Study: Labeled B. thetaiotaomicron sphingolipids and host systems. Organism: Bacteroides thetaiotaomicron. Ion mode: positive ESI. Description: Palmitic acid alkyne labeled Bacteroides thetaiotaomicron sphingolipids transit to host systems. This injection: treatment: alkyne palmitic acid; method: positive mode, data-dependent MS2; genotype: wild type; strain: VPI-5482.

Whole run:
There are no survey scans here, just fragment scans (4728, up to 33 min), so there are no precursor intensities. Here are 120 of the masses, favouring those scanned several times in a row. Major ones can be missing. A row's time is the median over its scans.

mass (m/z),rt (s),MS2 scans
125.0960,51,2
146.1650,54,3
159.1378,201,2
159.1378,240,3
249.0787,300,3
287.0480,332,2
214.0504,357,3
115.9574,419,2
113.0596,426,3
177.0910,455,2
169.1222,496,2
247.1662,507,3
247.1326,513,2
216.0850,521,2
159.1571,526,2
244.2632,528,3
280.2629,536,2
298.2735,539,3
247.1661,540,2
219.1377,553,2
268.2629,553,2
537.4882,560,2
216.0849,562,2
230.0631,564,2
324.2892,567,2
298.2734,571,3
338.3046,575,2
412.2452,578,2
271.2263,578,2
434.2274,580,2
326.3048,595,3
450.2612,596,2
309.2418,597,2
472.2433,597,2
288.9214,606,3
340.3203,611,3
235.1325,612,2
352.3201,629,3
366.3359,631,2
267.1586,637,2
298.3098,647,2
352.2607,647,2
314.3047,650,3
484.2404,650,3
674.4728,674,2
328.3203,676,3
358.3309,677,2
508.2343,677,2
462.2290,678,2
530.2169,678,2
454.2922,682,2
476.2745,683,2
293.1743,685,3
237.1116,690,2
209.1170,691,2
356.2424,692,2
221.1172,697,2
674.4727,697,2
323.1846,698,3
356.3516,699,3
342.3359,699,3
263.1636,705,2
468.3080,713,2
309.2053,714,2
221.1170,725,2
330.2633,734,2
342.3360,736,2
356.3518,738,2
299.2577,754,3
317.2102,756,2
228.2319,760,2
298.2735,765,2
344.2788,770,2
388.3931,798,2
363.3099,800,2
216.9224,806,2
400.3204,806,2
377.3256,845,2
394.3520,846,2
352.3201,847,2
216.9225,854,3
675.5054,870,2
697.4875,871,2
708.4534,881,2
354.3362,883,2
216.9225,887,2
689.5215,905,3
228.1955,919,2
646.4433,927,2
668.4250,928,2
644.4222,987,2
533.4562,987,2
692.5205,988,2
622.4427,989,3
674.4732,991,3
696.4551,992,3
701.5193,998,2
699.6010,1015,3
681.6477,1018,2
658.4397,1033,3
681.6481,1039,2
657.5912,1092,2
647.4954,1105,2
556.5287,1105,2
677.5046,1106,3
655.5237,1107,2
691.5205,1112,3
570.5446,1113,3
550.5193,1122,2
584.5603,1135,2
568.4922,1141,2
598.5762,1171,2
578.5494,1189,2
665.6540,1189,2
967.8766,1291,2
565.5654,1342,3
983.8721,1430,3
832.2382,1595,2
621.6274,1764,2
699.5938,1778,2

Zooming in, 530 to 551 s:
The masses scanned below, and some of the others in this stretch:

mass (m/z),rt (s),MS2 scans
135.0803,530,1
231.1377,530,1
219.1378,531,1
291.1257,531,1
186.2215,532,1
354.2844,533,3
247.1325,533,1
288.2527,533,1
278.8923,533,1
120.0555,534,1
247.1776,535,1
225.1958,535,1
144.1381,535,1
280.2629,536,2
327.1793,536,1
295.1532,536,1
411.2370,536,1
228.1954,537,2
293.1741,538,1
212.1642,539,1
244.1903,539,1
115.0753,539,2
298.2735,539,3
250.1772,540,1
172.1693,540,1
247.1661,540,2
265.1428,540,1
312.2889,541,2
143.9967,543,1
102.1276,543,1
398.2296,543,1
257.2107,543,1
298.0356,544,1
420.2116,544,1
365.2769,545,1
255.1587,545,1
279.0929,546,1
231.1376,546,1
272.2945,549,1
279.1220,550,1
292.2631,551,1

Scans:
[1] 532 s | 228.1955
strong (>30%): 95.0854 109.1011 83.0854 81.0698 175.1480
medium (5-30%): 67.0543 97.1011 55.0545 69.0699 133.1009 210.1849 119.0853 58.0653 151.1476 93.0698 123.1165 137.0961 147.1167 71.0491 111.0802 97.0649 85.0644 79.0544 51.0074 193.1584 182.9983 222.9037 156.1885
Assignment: Ion formula C13H26NO2+; adduct and structure open. (p = 1.00).
Peak assignments:
  210.1849: C13H24NO+ (H2O lost)
  193.1584: C13H21O+ (H2O + NH3 lost)
  175.1480: C13H19+ (2 H2O + NH3 lost)
  151.1476: C11H19+ (C2H7NO2 lost)
  147.1167: C11H15+
  133.1009: C10H13+
  123.1165: C9H15+
  119.0853: C9H11+
  111.0802: C7H11O+
  109.1011: C8H13+
  97.1011: C7H13+
  97.0649: C6H9O+
  95.0854: C7H11+
  93.0698: C7H9+
  85.0644: C5H9O+
  83.0854: C6H11+
  81.0698: C6H9+
  79.0544: C6H7+
  71.0491: C4H7O+
  69.0699: C5H9+
  67.0543: C5H7+
  58.0653: C3H8N+
  55.0545: C4H7+

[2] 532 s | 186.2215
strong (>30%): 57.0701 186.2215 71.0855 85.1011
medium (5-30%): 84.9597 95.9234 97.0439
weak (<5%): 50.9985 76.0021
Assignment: Ion formula C12H28N+; adduct and structure open. (p = 1.00). Class: Organonitrogen compounds.
Peak assignments:
  186.2215: C12H28N+ precursor
  85.1011: C6H13+
  71.0855: C5H11+
  57.0701: C4H9+

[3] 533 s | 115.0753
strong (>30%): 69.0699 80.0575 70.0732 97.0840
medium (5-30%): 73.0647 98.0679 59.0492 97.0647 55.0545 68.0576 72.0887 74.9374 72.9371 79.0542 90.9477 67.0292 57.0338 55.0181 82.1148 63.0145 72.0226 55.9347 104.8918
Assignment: C6H11O2+; most likely C6H10O2 as [M+H]+. No structure assigned.

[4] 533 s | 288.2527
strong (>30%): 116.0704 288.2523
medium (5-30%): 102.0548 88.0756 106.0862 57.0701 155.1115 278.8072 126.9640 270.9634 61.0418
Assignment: [M+H]+ of C16H33NO3; a weak lead is 2-(dodecylamino)-3-hydroxybutanoic acid, CCCCCCCCCCCCNC(C(=O)O)C(C)O or something close to it. (p = 0.56).
Peak assignments:
  288.2523: C16H34NO3+ precursor
  116.0704: C5H10NO2+
  106.0862: C4H12NO2+
  102.0548: C4H8NO2+
  88.0756: C4H10NO+
  57.0701: C4H9+

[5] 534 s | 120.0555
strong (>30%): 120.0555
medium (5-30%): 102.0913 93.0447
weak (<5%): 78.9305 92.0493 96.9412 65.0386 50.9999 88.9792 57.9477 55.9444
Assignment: C6H6N3+; most likely C6H5N3 as [M+H]+. No structure assigned.

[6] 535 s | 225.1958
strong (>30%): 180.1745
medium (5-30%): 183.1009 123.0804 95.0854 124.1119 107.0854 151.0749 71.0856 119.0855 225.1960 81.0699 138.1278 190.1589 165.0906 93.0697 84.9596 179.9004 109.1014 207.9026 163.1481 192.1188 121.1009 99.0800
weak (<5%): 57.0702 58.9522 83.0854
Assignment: Tentative composition C13H25N2O+. (p = 0.60). Class: Carboxylic acids and derivatives.
Peak assignments:
  225.1960: C13H25N2O+ precursor
  190.1589: C13H20N+ (H2O + NH3 lost)
  180.1745: C12H22N+ (CH3NO lost)
  163.1481: C12H19+ (CH6N2O lost)
  138.1278: C9H16N+ (C4H9NO lost)
  124.1119: C8H14N+
  123.0804: C8H11O+
  121.1009: C9H13+
  119.0855: C9H11+
  109.1014: C8H13+
  107.0854: C8H11+
  99.0800: C6H11O+
  95.0854: C7H11+
  93.0697: C7H9+
  83.0854: C6H11+
  81.0699: C6H9+
  71.0856: C5H11+
  57.0702: C4H9+

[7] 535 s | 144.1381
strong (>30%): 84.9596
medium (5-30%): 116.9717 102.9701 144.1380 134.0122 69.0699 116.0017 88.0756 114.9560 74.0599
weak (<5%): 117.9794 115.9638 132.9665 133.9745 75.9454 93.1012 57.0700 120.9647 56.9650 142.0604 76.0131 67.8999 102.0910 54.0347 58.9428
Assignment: Tentative composition C8H18NO+. Much of the strong signal is not assigned to this ion.

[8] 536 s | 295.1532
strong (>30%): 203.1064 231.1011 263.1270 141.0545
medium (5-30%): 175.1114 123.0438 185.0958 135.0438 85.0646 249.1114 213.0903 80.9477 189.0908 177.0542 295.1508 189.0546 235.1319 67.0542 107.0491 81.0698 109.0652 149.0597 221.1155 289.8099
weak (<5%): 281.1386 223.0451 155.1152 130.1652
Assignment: Mass differences fit CH4O to 263.1270, C2H6O to 249.1114. Low-mass fragments fit 141.0545 C7H9O3+, 123.0438 C7H7O2+, 107.0491 C7H7O+, 85.0646 C5H9O+, 81.0698 C6H9+, 67.0542 C5H7+. Formula candidates: C16H23O5+ 0.35. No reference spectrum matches.

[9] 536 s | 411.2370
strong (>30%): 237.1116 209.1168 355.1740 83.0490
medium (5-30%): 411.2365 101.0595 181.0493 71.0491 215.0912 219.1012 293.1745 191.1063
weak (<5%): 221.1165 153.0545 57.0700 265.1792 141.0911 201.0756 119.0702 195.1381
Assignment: Tentative composition C22H35O7+. (p = 0.82).
Peak assignments:
  411.2365: C22H35O7+ precursor
  355.1740: C18H27O7+ (C4H8 lost)
  293.1745: C17H25O4+
  237.1116: C13H17O4+
  221.1165: C13H17O3+
  219.1012: C13H15O3+
  215.0912: C10H15O5+
  209.1168: C12H17O3+
  191.1063: C12H15O2+
  181.0493: C9H9O4+
  153.0545: C8H9O3+
  101.0595: C5H9O2+
  83.0490: C5H7O+
  71.0491: C4H7O+

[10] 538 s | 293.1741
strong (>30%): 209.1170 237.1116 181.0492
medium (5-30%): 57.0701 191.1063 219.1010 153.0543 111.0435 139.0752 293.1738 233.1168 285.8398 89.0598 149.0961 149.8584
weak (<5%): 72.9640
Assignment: Mass differences fit C4H8 to 237.1116. Formula candidates: C17H25O4+ 0.84. The first would be C17H24O4 as [M+H]+. If C17H25O4+: assigned product ions: 237.1116 C13H17O4+, 233.1168 C14H17O3+, 219.1010 C13H15O3+, 209.1170 C12H17O3+, 191.1063 C12H15O2+, 181.0492 C9H9O4+, 153.0543 C8H9O3+, 149.0961 C10H13O+, 139.0752 C8H11O2+, 111.0435 C6H7O2+, 57.0701 C4H9+. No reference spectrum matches.

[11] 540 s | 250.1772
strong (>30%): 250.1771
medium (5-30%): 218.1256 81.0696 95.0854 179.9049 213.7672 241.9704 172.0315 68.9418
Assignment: Ion formula C13H25NNaO2+; adduct and structure open. This ion alone may not settle the call.

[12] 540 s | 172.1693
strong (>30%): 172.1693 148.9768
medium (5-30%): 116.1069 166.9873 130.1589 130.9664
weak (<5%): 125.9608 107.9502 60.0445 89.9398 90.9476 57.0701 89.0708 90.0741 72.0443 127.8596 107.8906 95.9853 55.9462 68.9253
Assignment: Ion formula C10H22NO+; adduct and structure open.

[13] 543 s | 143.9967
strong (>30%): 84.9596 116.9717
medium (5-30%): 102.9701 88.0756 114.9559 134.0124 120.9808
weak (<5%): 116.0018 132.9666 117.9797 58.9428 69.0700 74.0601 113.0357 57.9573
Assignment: Reads as inorganic or metal-containing ion. (p = 0.80)

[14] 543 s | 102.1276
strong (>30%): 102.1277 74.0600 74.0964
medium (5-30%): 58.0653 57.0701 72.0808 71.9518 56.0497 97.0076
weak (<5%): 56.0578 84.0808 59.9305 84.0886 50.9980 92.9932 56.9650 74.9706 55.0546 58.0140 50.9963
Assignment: Ion formula C6H16N+; adduct and structure open.

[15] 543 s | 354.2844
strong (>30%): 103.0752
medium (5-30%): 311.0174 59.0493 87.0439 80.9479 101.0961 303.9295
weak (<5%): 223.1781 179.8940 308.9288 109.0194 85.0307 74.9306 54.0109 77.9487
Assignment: Low-mass fragments fit 103.0752 C5H11O2+, 101.0961 C6H13O+, 87.0439 C4H7O2+, 59.0493 C3H7O+. No confident formula. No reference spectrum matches.

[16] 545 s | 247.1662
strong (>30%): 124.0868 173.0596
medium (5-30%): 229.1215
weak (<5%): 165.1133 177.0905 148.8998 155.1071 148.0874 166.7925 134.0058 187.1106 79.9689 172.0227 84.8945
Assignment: Tentative composition C12H19N6+. This spectrum alone may not be enough to confirm it. (p = 0.77).
Peak assignments:
  124.0868: C6H10N3+

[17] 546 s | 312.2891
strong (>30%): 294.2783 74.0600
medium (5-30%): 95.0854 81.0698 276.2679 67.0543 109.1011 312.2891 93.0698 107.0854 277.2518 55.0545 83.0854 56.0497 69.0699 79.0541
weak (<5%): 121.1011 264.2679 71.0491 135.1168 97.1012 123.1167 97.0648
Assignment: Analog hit: SPB 17:1;O2 | [M+H]+ | delta +26.0157 | +C2H2. 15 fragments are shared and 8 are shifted. Formula C19H37NO2, [M+H]+. The link is tentative.
Peak assignments:
  312.2891: C19H38NO2+ precursor
  294.2783: C19H36NO+ (H2O lost)
  276.2679: C19H34N+ (2 H2O lost)
  264.2679: C18H34N+ (CH4O2 lost)
  135.1168: C10H15+
  123.1167: C9H15+
  121.1011: C9H13+
  109.1011: C8H13+
  107.0854: C8H11+
  97.1012: C7H13+
  97.0648: C6H9O+
  95.0854: C7H11+
  93.0698: C7H9+
  83.0854: C6H11+
  81.0698: C6H9+
  79.0541: C6H7+
  74.0600: C3H8NO+
  71.0491: C4H7O+
  69.0699: C5H9+
  67.0543: C5H7+
  56.0497: C3H6N+
  55.0545: C4H7+

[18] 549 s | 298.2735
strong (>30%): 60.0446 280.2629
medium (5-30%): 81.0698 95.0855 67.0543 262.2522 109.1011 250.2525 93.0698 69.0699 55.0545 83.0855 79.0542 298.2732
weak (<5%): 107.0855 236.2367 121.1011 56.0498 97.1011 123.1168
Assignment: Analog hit: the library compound | CCCCCCCCCCCCCCCC(=O)NCC(C)O | [M+H]+ | delta -16.0313 | -CH4. 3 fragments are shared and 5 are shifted. Formula C18H35NO2, [M+H]+. The link is tentative.
Peak assignments:
  298.2732: C18H36NO2+ precursor
  280.2629: C18H34NO+ (H2O lost)
  123.1168: C9H15+
  109.1011: C8H13+
  107.0855: C8H11+
  97.1011: C7H13+
  95.0855: C7H11+
  93.0698: C7H9+
  83.0855: C6H11+
  81.0698: C6H9+
  79.0542: C6H7+
  69.0699: C5H9+
  67.0543: C5H7+
  60.0446: C2H6NO+

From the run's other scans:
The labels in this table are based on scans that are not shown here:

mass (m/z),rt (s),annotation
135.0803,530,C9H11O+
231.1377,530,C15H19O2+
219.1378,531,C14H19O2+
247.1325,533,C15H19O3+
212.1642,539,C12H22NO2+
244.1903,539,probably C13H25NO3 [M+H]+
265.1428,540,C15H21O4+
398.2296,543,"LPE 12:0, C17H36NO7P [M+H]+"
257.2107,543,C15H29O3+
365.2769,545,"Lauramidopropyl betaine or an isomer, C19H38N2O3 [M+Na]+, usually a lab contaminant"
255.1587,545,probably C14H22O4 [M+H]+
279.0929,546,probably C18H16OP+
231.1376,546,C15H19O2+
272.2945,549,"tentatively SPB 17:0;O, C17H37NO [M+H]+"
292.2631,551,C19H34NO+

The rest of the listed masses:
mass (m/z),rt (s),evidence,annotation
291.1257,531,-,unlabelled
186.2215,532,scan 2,C12H28N+
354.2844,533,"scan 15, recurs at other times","unlabelled (perhaps background, or a peak's tail)"
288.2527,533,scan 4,"tentatively 2-(dodecylamino)-3-hydroxybutanoic acid or an isomer, C16H33NO3 [M+H]+"
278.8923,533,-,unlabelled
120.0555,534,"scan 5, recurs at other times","probably C6H5N3 [M+H]+ (perhaps background, or a peak's tail)"
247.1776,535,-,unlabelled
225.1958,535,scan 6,tentatively C13H25N2O+
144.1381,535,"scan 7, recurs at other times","tentatively C8H18NO+ (the spectrum may be mixed) (perhaps background, or a peak's tail)"
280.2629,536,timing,probably [M+H-H2O]+ of the molecule that gives 298.2735 (C18H35NO2)
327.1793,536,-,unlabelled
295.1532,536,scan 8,unlabelled
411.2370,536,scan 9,tentatively C22H35O7+
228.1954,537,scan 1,C13H26NO2+
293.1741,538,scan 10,unlabelled
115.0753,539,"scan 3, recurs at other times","probably C6H10O2 [M+H]+ (perhaps background, or a peak's tail)"
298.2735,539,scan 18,probably C18H35NO2 [M+H]+
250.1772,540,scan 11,probably C13H25NNaO2+
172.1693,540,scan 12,probably C10H22NO+
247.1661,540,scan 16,tentatively C12H19N6+
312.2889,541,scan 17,probably C19H37NO2 [M+H]+
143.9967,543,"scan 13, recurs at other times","probably an inorganic or metal-containing ion (perhaps background, or a peak's tail)"
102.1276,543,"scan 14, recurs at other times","probably C6H16N+ (perhaps background, or a peak's tail)"
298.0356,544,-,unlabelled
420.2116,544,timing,probably [M+Na]+ of the molecule that gives 398.2296 (LPE 12:0)
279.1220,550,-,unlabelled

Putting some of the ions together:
- At 539 s, 2 masses probably come from one molecule, C18H35NO2: 298.2735 [M+H]+ and 280.2629 [M+H-H2O]+.
- At 543 s, 2 masses probably come from one molecule, LPE 12:0 (C17H36NO7P): 398.2296 [M+H]+ and 420.2116 [M+Na]+.